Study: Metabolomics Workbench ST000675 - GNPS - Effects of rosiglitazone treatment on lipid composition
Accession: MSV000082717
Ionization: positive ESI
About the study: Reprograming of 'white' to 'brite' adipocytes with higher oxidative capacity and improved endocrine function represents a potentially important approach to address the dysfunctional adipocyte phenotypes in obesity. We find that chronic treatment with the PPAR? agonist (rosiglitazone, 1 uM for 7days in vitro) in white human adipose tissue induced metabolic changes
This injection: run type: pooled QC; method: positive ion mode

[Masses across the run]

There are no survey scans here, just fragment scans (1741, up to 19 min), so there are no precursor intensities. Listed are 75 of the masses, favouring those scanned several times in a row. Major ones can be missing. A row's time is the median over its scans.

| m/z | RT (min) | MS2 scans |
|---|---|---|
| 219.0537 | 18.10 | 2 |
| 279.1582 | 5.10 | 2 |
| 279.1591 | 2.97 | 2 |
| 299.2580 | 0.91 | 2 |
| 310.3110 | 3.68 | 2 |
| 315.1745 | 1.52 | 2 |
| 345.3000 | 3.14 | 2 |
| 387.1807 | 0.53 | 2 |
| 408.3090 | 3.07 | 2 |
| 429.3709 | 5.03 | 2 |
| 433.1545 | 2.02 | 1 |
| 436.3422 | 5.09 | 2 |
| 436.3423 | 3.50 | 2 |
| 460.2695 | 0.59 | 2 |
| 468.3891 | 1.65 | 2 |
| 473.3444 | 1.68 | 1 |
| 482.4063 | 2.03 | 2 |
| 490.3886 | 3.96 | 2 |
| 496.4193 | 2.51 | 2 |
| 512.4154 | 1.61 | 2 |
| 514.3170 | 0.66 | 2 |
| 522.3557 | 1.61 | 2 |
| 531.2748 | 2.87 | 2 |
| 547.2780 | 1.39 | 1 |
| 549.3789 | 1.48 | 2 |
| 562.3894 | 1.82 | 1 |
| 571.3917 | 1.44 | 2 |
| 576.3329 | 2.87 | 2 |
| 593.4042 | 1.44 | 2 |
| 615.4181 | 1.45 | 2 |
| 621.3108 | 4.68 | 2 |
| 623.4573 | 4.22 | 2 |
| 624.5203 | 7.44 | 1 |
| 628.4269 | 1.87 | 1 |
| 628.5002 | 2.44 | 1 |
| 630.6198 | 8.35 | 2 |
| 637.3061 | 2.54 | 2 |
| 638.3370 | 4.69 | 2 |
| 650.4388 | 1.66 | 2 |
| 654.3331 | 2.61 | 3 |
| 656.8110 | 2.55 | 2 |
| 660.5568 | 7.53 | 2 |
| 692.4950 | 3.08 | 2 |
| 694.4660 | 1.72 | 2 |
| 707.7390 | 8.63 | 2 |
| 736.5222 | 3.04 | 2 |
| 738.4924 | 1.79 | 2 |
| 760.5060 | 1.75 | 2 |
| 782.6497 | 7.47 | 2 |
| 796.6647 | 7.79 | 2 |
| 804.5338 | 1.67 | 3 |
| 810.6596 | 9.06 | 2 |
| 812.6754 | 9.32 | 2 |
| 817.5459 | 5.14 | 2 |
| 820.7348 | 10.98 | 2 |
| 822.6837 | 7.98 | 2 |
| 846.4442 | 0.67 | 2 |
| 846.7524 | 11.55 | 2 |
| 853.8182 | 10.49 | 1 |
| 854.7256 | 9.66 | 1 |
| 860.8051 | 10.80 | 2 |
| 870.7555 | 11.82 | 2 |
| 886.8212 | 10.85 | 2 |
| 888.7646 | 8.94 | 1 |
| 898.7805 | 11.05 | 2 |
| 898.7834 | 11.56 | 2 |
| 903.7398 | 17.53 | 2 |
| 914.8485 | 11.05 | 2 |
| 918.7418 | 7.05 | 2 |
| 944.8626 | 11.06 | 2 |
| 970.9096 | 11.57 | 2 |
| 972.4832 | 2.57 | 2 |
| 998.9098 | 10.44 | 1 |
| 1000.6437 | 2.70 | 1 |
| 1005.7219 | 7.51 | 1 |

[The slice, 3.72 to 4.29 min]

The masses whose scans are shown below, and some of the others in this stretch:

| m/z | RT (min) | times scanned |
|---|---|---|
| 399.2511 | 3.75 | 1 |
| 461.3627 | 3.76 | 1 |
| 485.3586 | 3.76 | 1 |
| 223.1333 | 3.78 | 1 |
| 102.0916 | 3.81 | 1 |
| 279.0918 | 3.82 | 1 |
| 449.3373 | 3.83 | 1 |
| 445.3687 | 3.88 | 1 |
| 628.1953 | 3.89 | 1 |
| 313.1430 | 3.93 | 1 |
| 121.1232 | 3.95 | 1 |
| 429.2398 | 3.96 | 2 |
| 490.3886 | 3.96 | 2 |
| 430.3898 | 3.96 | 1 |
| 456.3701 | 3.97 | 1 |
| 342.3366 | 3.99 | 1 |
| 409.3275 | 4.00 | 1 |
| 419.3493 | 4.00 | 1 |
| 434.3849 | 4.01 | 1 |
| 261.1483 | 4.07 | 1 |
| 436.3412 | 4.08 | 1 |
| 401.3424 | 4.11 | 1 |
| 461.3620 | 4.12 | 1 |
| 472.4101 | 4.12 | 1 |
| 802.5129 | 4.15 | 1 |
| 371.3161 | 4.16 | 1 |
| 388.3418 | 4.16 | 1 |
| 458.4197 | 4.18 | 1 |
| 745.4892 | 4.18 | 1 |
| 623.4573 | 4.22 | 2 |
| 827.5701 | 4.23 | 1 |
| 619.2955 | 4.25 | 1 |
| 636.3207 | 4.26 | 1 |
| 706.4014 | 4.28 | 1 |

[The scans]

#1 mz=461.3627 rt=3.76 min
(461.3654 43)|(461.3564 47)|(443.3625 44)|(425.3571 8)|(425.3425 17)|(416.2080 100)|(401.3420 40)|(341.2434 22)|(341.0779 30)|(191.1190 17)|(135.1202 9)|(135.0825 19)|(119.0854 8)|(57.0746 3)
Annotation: Tentative composition C29H49O4+. The call may need more than this one scan.

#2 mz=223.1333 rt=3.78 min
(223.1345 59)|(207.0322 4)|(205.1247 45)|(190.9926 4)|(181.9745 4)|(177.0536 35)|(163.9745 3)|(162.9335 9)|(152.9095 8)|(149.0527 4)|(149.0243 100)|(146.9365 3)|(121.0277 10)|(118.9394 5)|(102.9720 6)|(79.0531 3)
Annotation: Tentative composition C13H19O3+. This scan alone may not settle the call.

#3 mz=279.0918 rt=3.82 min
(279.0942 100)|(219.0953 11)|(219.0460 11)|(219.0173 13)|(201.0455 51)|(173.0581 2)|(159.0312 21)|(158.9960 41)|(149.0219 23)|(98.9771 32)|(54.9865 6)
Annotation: [M+H]+ of C18H15OP; probably Triphenylphosphine oxide, O=P(c1ccccc1)(c1ccccc1)c1ccccc1 or a near isomer.

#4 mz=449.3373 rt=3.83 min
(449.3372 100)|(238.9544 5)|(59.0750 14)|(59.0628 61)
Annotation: Tentative composition C29H46NaO2+. Another ion of the same compound would help confirm this.

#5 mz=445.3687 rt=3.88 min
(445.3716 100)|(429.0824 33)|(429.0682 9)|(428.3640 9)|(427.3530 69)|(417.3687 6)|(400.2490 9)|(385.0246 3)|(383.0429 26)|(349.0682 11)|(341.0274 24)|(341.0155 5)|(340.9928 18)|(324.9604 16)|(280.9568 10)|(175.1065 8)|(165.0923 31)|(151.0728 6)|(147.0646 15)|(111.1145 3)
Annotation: Tentative composition C29H49O3+. This scan alone may not settle the call.

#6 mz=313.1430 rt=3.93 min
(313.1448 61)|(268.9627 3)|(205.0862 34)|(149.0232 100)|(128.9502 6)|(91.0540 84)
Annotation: [M+H]+ of C19H20O4; probably Benzyl butyl phthalate, CCCCOC(=O)c1ccccc1C(=O)OCc1ccccc1 or a near isomer. Likely class: Benzene and substituted derivatives.
Ranked candidates for C19H20O4 [M+H]+:
- Benzyl butyl phthalate, CCCCOC(=O)c1ccccc1C(=O)OCc1ccccc1 (0.45)
- not listed (0.55)
Fragment ions:
- 91.0540 C7H7+
- 149.0232 C8H5O3+
- 205.0862 C12H13O3+
- 313.1448 precursor

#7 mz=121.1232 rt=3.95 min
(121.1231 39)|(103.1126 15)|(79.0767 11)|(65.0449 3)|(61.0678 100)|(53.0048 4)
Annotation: Tentative composition C6H17O2+. Much of the strong signal is not assigned to this ion.

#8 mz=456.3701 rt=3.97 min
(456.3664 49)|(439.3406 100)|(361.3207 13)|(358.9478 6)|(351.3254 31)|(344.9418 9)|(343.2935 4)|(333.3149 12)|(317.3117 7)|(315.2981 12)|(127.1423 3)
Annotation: C26H50NO5+; most likely C26H46O5 as [M+NH4]+. No structure assigned.
Ranked candidates for C26H46O5 [M+NH4]+:
- CCCCCCCCCCCCCCCCCC=C1CC(CO)(COC(C)=O)OC1=O (0.46)
- not listed (0.54)
Fragment ions:
- 333.3149 C23H41O+
- 351.3254 C23H43O2+
- 439.3406 C26H47O5+ (loss of NH3)
- 456.3664 precursor

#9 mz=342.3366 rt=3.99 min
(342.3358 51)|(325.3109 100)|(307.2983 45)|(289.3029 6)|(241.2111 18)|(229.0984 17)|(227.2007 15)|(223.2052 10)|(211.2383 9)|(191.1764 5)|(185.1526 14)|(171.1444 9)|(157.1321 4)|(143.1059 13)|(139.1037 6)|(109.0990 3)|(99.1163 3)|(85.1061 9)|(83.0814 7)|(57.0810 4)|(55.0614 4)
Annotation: The ion is C21H44NO2+.
Fragment ions:
- 143.1059 C8H15O2+
- 227.2007 C14H27O2+
- 307.2983 C21H39O+ (loss of H2O + NH3)
- 325.3109 C21H41O2+ (loss of NH3)
- 342.3358 precursor

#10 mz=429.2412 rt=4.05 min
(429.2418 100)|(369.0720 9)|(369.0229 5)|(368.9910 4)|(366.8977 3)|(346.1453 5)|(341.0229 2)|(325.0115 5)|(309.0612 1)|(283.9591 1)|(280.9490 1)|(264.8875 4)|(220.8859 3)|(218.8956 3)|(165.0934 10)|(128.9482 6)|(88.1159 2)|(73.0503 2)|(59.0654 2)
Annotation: Tentative composition C24H38KO4+. Another ion of the same compound would help confirm this.

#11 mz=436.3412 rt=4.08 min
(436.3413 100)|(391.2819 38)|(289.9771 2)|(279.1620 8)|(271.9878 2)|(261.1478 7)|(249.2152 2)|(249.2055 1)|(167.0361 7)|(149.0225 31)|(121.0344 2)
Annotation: Tentative composition C26H46NO4+. The call may need more than this one scan.

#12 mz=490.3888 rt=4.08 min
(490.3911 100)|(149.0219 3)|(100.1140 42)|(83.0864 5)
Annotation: Tentative composition C30H52NO4+. This scan alone may not settle the call.

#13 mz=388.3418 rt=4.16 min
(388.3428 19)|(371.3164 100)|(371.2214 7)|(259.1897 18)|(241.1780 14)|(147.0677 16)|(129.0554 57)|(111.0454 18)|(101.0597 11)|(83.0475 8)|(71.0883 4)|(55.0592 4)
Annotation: The ion is C22H46NO4+. Likely class: Fatty Acyls.
Fragment ions:
- 101.0597 C5H9O2+
- 111.0454 C6H7O2+
- 129.0554 C6H9O3+
- 259.1897 C14H27O4+
- 371.3164 C22H43O4+ (loss of NH3)
- 388.3428 precursor

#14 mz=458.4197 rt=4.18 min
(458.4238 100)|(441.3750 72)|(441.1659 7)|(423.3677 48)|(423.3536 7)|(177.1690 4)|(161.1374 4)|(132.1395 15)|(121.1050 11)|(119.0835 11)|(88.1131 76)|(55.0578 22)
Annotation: Low-mass fragments fit 132.1395 C7H18NO+, 88.1131 C5H14N+. No confident formula. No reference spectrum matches.

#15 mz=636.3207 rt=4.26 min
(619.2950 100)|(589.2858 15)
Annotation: Neutral losses: NH3 to 619.2950. Candidate ion formulas, none certain: C42H42N3O3+ 0.24. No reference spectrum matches.

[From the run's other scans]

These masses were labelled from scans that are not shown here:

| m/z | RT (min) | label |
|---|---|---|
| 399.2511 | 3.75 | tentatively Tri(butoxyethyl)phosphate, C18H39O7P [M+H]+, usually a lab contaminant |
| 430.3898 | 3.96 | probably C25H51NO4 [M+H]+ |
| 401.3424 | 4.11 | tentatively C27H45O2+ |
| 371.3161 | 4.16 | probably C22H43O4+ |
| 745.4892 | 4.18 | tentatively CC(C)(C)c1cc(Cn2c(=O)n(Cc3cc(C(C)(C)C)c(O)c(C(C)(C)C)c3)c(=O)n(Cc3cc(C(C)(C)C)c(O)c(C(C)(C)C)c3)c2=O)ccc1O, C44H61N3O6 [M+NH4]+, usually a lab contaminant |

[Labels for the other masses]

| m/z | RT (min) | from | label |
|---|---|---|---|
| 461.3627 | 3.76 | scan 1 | tentatively C29H49O4+ |
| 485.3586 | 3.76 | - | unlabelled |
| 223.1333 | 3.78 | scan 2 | tentatively C13H19O3+ |
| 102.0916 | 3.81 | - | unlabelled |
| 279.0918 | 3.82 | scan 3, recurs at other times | likely Triphenylphosphine oxide or an isomer, C18H15OP [M+H]+, usually a lab contaminant (perhaps background, or a peak's tail) |
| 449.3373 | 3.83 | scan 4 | tentatively C29H46NaO2+ |
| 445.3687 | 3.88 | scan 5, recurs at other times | tentatively C29H49O3+ (perhaps background, or a peak's tail) |
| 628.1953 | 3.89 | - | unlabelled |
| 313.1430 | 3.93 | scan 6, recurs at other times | likely Benzyl butyl phthalate or an isomer, C19H20O4 [M+H]+, usually a lab contaminant (perhaps background, or a peak's tail) |
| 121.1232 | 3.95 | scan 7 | tentatively C6H17O2+ (the spectrum may be mixed) |
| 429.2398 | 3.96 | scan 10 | tentatively C24H38KO4+ |
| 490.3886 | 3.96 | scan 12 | tentatively C30H52NO4+ |
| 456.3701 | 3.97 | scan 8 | probably C26H46O5 [M+NH4]+ |
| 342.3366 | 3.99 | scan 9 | C21H44NO2+ |
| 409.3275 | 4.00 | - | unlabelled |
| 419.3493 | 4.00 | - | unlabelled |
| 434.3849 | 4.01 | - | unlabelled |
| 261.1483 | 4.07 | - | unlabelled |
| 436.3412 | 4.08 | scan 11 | tentatively C26H46NO4+ |
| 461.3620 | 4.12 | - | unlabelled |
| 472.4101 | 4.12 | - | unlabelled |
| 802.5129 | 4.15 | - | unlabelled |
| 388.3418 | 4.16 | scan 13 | C22H46NO4+ |
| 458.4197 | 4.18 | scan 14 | unlabelled |
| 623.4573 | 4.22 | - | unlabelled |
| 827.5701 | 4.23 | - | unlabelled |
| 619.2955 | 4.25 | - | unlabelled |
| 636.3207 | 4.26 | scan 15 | unlabelled |
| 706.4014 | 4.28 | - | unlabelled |